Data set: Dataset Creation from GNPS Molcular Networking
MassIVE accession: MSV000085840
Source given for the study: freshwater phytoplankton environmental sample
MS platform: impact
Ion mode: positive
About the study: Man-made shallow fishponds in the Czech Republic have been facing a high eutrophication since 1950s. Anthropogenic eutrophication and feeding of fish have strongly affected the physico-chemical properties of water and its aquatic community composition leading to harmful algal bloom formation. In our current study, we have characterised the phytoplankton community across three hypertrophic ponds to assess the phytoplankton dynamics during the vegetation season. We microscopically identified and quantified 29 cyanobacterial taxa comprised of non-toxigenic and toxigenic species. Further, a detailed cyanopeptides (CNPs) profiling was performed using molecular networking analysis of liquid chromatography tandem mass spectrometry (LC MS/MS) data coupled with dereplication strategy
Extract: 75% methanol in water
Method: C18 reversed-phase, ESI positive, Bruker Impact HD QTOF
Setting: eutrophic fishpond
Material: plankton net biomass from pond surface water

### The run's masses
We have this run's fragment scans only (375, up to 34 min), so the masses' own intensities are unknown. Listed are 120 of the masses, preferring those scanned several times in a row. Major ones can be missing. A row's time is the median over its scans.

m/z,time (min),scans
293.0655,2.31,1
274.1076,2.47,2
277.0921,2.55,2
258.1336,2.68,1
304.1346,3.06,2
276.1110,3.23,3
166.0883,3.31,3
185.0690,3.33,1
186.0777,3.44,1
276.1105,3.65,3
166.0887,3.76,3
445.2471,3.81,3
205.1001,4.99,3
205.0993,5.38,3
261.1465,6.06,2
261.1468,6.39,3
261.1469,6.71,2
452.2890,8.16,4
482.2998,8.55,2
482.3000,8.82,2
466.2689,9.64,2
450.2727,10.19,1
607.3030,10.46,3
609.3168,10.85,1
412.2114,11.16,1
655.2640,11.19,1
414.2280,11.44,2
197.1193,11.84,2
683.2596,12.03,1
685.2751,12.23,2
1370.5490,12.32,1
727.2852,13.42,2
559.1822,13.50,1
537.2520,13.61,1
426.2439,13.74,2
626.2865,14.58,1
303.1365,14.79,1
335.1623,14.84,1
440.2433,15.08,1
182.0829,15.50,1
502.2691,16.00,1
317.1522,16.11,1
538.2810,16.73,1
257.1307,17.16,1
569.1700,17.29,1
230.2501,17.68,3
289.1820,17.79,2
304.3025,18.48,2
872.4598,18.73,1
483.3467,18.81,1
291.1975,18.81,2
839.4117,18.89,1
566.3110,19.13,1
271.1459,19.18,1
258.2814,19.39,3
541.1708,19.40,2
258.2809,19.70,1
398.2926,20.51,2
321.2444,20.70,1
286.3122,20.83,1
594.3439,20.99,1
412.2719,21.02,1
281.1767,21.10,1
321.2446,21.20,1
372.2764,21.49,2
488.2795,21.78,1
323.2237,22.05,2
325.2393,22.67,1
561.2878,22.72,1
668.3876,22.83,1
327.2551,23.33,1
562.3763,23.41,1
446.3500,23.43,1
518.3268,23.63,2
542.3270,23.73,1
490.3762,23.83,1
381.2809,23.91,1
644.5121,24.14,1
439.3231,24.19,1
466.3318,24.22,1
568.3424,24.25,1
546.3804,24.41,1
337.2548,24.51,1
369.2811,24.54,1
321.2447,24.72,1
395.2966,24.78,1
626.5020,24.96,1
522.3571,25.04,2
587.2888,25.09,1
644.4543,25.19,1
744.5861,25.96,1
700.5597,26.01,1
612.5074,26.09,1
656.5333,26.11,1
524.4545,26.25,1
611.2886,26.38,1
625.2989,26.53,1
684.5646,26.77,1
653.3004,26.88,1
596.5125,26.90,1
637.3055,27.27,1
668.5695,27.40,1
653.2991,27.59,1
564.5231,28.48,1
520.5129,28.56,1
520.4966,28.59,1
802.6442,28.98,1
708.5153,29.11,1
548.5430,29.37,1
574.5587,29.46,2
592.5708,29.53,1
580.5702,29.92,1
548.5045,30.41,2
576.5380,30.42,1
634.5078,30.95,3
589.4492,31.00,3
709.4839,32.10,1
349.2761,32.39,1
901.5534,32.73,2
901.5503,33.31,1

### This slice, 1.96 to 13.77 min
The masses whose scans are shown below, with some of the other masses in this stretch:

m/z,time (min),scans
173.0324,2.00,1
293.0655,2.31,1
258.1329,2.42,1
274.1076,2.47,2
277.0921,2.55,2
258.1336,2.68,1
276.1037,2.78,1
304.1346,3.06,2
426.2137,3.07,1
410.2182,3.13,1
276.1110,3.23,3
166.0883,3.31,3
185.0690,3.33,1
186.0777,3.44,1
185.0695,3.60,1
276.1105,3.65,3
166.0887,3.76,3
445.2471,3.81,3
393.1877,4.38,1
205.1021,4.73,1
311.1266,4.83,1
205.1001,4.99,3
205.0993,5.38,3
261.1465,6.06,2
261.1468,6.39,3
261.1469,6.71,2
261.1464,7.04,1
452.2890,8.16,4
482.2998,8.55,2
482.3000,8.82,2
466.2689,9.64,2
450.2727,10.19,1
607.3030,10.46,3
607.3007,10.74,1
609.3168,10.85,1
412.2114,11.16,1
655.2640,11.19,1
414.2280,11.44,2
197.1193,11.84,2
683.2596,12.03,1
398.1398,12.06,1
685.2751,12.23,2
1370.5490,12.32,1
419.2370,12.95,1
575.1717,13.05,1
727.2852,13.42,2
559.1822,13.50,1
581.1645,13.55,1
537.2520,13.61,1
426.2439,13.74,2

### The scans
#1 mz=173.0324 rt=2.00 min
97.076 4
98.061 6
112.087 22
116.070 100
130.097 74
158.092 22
No confident formula. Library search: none.

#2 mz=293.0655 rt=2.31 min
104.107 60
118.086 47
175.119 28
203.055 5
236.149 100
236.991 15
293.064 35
Low-mass fragments fit 118.086 C5H12NO2+. No confident formula. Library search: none.

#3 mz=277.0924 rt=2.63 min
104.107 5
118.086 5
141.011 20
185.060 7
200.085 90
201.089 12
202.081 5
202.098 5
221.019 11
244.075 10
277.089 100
Low-mass fragments fit 118.086 C5H12NO2+, 104.107 C5H14NO+. No confident formula. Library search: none.

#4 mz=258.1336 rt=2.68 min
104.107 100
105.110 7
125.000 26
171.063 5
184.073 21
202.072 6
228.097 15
Low-mass fragments fit 104.107 C5H14NO+. Often a marker: 104.107 (choline); isomers are possible. Formula candidates: C12H20NO5+, score 0.16. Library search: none.

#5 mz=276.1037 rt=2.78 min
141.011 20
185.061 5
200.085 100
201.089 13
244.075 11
Precursor loses CH4O to 244.075. Formula candidates: C10H18N3O4S+, score 0.10. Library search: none.

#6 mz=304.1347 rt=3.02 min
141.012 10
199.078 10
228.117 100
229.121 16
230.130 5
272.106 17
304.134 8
Precursor loses CH4O to 272.106. Formula candidates: C12H22N3O4S+, score 0.21. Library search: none.

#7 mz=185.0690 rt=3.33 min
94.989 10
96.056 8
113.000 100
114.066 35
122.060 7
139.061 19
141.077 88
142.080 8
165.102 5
Precursor loses CO2 to 141.077, CH2O2 to 139.061. No confident formula. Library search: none.

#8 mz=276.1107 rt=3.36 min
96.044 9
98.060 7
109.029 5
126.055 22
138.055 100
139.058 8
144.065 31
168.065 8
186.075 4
Likely N-Acetylmuramic Acid, CC(=O)NC1C(O)OC(CO)C(O)C1OC(C)C(=O)O (C11H19NO8, [M+H-H2O]+). Class: Organooxygen compounds.
Peak assignments: 96.044 C5H6NO+; 98.060 C5H8NO+; 109.029 C6H5O2+; 126.055 C6H8NO2+; 138.055 C7H8NO2+; 144.065 C6H10NO3+; 168.065 C8H10NO3+; 186.075 C8H12NO4+
Chance of each structure: N-Acetylmuramic Acid, CC(=O)NC1C(O)OC(CO)C(O)C1OC(C)C(=O)O as [M+H-H2O]+ 0.77; CC(O)=NC1C2OCC(O2)C(O)C1OC(C)C(=O)O as [M+H]+ 0.13; none of these 0.10

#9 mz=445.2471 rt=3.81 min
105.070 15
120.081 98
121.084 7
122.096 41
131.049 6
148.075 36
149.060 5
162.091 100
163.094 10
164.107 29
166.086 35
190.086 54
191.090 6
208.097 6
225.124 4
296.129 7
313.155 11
C23H33N4O5+; most likely C23H32N4O5 as [M+H]+. No structure assigned.
Peak assignments: 105.070 C8H9+; 120.081 C8H10N+; 122.096 C8H12N+; 131.049 C9H7O+; 148.075 C9H10NO+; 149.060 C9H9O2+; 162.091 C10H12NO+; 164.107 C10H14NO+; 166.086 C9H12NO2+; 190.086 C11H12NO2+; 208.097 C11H14NO3+; 225.124 C11H17N2O3+; 296.129 C18H18NO3+; 313.155 C18H21N2O3+
Chance of each structure for C23H32N4O5 [M+H]+: Radiosumin B, CNC1C=CC(=CC(NC(C)=O)C(=O)NC(C=C2C=CC(NC(C)=O)CC2)C(=O)O)CC1 0.29; none of these 0.71

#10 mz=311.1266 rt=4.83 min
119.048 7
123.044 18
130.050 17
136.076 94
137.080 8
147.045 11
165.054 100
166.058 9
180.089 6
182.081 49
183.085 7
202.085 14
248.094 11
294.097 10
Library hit: Glutamyltyrosine; C14H18N2O6; [M+H]+; NC(CCC(=O)NC(Cc1ccc(O)cc1)C(=O)O)C(=O)O.
Peak assignments: 119.048 C8H7O+; 123.044 C7H7O2+; 130.050 C5H8NO3+ (piece *C(=O)CCC(N)C(=O)O); 136.076 C8H10NO+ tyrosine immonium; 165.054 C9H9O3+ (piece *C(Cc1ccc(O)cc1)C(=O)O); 182.081 C9H12NO3+ (piece *NC(Cc1ccc(O)cc1)C(=O)O); 202.085 C12H12NO2+; 294.097 C14H16NO6+

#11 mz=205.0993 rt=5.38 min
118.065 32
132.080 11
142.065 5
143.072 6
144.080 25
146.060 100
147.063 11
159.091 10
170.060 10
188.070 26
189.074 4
Likely Tryptophan, NC(Cc1c[nH]c2ccccc12)C(=O)O (C11H12N2O2, [M+H]+). Class: Indoles and derivatives.
Peak assignments: 118.065 C8H8N+ (piece *c1c[nH]c2ccccc12); 132.080 C9H10N+ (piece *Cc1c[nH]c2ccccc12); 142.065 C10H8N+; 144.080 C10H10N+; 146.060 C9H8NO+; 159.091 C10H11N2+ tryptophan immonium; 170.060 C11H8NO+; 188.070 C11H10NO2+
Chance of each structure for C11H12N2O2 [M+H]+: Tryptophan, NC(Cc1c[nH]c2ccccc12)C(=O)O 0.71; none of these 0.29

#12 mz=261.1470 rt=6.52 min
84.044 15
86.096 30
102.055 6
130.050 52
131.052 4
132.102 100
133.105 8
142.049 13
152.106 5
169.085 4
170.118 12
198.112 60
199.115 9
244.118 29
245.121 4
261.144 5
Level 2: gamma-Glutamylleucine | C11H20N2O5 | [M+H]+ | C(CC(O)=NC(CC(C)C)C(=O)O)C(N)C(=O)O No standard was run, so an isomer is possible.
Peak assignments: 84.044 C4H6NO+; 86.096 C5H12N+; 102.055 C4H8NO2+; 130.050 C5H8NO3+; 132.102 C6H14NO2+; 142.049 C6H8NO3+; 152.106 C9H14NO+; 169.085 C9H13O3+; 170.118 C9H16NO2+; 198.112 C10H16NO3+; 244.118 C11H18NO5+; 261.144 C11H21N2O5+ (precursor)

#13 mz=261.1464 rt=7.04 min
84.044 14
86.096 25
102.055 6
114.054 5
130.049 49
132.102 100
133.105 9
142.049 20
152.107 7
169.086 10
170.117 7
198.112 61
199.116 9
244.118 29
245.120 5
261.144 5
Tentatively gamma-Glutamylleucine, CC(C)CC(NC(=O)CCC(N)C(=O)O)C(=O)O or a related isomer (C11H20N2O5, [M+H]+).
Peak assignments: 84.044 C4H6NO+; 86.096 C5H12N+; 102.055 C4H8NO2+; 114.054 C5H8NO2+; 130.049 C5H8NO3+; 132.102 C6H14NO2+; 142.049 C6H8NO3+; 152.107 C9H14NO+; 169.086 C9H13O3+; 170.117 C9H16NO2+; 198.112 C10H16NO3+; 244.118 C11H18NO5+; 261.144 C11H21N2O5+ (precursor)

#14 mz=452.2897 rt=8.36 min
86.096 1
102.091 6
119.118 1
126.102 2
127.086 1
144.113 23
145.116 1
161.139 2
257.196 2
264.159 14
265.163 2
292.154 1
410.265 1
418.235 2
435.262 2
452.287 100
Tentatively Nostosin B, CCC(C)C(NC(=O)C(O)CCc1ccc(O)cc1)C(=O)NC(CO)CCCN=C(N)N or a related isomer (C22H37N5O5, [M+H]+).
Peak assignments: 86.096 C5H12N+; 102.091 C5H12NO+; 119.118 C5H15N2O+; 126.102 C6H12N3+; 127.086 C6H11N2O+; 144.113 C6H14N3O+; 161.139 C6H17N4O+; 257.196 C12H25N4O2+; 264.159 C15H22NO3+; 292.154 C16H22NO4+; 410.265 C21H36N3O5+; 435.262 C22H35N4O5+; 452.287 C22H38N5O5+ (precursor)
Chance of each structure for C22H37N5O5 [M+H]+: Nostosin B, CCC(C)C(NC(=O)C(O)CCc1ccc(O)cc1)C(=O)NC(CO)CCCN=C(N)N 0.38; none of these 0.62

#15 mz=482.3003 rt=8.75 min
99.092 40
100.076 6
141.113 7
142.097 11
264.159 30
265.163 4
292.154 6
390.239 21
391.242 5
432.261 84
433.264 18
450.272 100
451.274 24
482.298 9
Best ion formula, uncertain: C23H40N5O6+.
Peak assignments: 99.092 C5H11N2+; 100.076 C5H10NO+; 141.113 C6H13N4+; 142.097 C6H12N3O+; 264.159 C15H22NO3+; 292.154 C16H22NO4+; 390.239 C21H32N3O4+; 432.261 C22H34N5O4+; 450.272 C22H36N5O5+; 482.298 C23H40N5O6+ (precursor)

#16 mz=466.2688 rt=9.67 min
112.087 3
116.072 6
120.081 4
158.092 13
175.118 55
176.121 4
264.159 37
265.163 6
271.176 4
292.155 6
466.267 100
C22H36N5O6+; most likely C22H35N5O6 as [M+H]+. No structure assigned. Class: Polypeptides.
Peak assignments: 112.087 C5H10N3+; 116.072 C5H10NO2+; 120.081 C8H10N+; 158.092 C6H12N3O2+; 175.118 C6H15N4O2+; 264.159 C15H22NO3+; 271.176 C12H23N4O3+; 292.155 C16H22NO4+; 466.267 C22H36N5O6+ (precursor)
Chance of each structure for C22H35N5O6 [M+H]+: CCC(C)C(NC(=O)C(O)CCc1ccc(O)cc1)C(=O)NC(CCCN=C(N)N)C(=O)O (in silico) 0.07; CC(C)CC(NC(=O)C(O)CCc1ccc(O)cc1)C(=O)NC(CCCN=C(N)N)C(=O)O (in silico) 0.03; none of these 0.90

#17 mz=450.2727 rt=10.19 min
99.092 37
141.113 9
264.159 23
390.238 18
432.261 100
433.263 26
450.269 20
C22H36N5O5+; most likely C22H35N5O5 as [M+H]+. No structure assigned.
Peak assignments: 99.092 C5H11N2+; 141.113 C6H13N4+; 264.159 C15H22NO3+; 390.238 C21H32N3O4+; 432.261 C22H34N5O4+; 450.269 C22H36N5O5+ (precursor)
Chance of each structure for C22H35N5O5 [M+H]+: Nostosin A, CCC(C)C(NC(=O)C(O)CCc1ccc(O)cc1)C(=O)NC(C=O)CCCNC(=N)N 0.15; CCC(C)C(NC(=O)C(O)CCc1ccc(O)cc1)C(=O)NC1CCCN(C(=N)N)C1O 0.12; none of these 0.73

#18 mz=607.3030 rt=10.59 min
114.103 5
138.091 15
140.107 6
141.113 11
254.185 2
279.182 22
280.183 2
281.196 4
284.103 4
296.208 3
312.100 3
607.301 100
The ion is C29H44ClN6O6+.
Peak assignments: 114.103 C5H12N3+; 138.091 C8H12NO+; 140.107 C8H14NO+; 141.113 C6H13N4+; 254.185 C13H24N3O2+; 607.301 C29H44ClN6O6+ (precursor)

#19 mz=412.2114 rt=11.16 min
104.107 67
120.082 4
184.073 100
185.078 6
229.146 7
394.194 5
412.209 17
C17H35NO8P+; most likely C17H34NO8P as [M+H]+. No structure assigned.
Peak assignments: 104.107 C5H14NO+; 184.073 C5H15NO4P+; 394.194 C17H33NO7P+; 412.209 C17H35NO8P+ (precursor)

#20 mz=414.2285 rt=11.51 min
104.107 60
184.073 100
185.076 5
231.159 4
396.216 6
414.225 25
Tentatively the lipid LPC 9:0;O (C17H36NO8P, [M+H]+).
Peak assignments: 104.107 C5H14NO+; 184.073 C5H15NO4P+; 231.159 C12H23O4+; 396.216 C17H35NO7P+; 414.225 C17H37NO8P+ (precursor)

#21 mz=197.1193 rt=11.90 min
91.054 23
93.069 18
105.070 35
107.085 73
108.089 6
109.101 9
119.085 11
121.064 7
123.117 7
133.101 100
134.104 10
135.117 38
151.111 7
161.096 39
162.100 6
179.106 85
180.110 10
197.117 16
Likely Loliolide, CC1(C)CC(O)CC2(C)OC(=O)C=C12 (C11H16O3, [M+H]+).
Peak assignments: 91.054 C7H7+; 93.069 C7H9+; 105.070 C8H9+; 107.085 C8H11+; 109.101 C8H13+; 119.085 C9H11+; 121.064 C8H9O+; 123.117 C9H15+; 133.101 C10H13+; 135.117 C10H15+; 151.111 C10H15O+; 161.096 C11H13O+; 179.106 C11H15O2+; 197.117 C11H17O3+ (precursor)
Chance of each structure for C11H16O3 [M+H]+: Loliolide, CC1(C)CC(O)CC2(C)OC(=O)C=C12 0.84; none of these 0.16

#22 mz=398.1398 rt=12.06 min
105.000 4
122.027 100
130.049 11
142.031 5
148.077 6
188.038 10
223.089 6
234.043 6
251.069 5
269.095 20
C17H24N3O6S+; most likely C17H23N3O6S as [M+H]+. No structure assigned.
Peak assignments: 105.000 C3H5O2S+; 122.027 C3H8NO2S+; 130.049 C5H8NO3+; 142.031 C6H8NOS+; 148.077 C9H10NO+; 188.038 C7H10NO3S+; 223.089 C11H15N2OS+; 234.043 C8H12NO5S+; 269.095 C12H17N2O3S+
Chance of each structure for C17H23N3O6S [M+H]+: NC(CCC(=O)NC(CSC(=O)NCCc1ccccc1)C(=O)O)C(=O)O (in silico) 0.16; none of these 0.84

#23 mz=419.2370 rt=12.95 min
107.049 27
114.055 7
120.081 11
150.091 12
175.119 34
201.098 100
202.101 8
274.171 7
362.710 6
Low-mass fragments fit 120.081 C8H10N+, 114.055 C5H8NO2+. No confident formula. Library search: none.

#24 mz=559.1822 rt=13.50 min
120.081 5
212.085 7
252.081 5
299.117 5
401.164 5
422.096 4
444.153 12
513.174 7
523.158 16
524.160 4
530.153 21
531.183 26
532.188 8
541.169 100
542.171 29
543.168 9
Precursor loses H2O to 541.169, CO to 531.183, 2 H2O to 523.158. Low-mass fragments fit 120.081 C8H10N+. No confident formula. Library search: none.

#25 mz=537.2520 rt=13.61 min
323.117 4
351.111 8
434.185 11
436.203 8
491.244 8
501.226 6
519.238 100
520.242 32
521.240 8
Precursor loses H2O to 519.238. Formula candidates: C32H33N4O4+, score 0.26. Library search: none.

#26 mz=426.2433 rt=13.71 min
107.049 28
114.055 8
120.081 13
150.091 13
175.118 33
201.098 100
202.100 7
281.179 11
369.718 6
Formula candidates: C22H37NO5P+, score 0.52; C21H36N3O4S+, score 0.08. If right, neutral C22H36NO5P, [M+H]+. Under C22H37NO5P+: assigned product ions: 150.091 C9H12NO+, 120.081 C8H10N+, 114.055 C5H8NO2+, 107.049 C7H7O+. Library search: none.

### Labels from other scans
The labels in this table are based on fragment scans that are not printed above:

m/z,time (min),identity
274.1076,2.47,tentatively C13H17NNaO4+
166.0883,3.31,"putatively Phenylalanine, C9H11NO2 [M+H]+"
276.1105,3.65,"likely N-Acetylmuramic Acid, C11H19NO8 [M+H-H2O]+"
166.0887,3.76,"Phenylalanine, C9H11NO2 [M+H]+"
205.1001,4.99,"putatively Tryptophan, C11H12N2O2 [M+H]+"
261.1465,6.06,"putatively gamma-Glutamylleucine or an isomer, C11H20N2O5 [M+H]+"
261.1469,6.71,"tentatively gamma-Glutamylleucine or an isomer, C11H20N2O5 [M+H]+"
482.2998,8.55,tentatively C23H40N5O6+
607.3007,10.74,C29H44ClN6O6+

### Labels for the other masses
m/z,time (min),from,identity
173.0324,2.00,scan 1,unknown
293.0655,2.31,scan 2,unknown
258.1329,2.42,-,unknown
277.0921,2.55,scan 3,unknown
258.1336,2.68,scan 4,unknown
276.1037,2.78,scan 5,unknown
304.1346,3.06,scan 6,unknown
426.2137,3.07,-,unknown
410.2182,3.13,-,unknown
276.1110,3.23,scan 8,"likely N-Acetylmuramic Acid, C11H19NO8 [M+H-H2O]+"
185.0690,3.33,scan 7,unknown
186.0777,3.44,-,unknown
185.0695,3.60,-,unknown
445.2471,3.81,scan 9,probably C23H32N4O5 [M+H]+
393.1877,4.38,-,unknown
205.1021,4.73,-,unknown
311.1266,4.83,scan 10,"putatively Glutamyltyrosine, C14H18N2O6 [M+H]+"
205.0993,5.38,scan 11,"likely Tryptophan, C11H12N2O2 [M+H]+"
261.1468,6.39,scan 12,"putatively gamma-Glutamylleucine or an isomer, C11H20N2O5 [M+H]+"
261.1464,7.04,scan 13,"tentatively gamma-Glutamylleucine or an isomer, C11H20N2O5 [M+H]+"
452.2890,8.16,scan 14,"tentatively Nostosin B or an isomer, C22H37N5O5 [M+H]+"
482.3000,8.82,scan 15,tentatively C23H40N5O6+
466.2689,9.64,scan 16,probably C22H35N5O6 [M+H]+
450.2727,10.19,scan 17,probably C22H35N5O5 [M+H]+
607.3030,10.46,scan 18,C29H44ClN6O6+
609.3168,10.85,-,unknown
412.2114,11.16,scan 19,probably C17H34NO8P [M+H]+
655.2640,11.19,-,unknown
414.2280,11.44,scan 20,"tentatively LPC 9:0;O, C17H36NO8P [M+H]+"
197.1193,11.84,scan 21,"likely Loliolide, C11H16O3 [M+H]+"
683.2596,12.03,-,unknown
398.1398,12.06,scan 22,probably C17H23N3O6S [M+H]+
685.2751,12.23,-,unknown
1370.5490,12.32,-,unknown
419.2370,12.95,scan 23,unknown
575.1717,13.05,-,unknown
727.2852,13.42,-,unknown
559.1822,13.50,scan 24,unknown
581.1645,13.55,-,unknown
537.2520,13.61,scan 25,unknown
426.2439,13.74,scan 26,unknown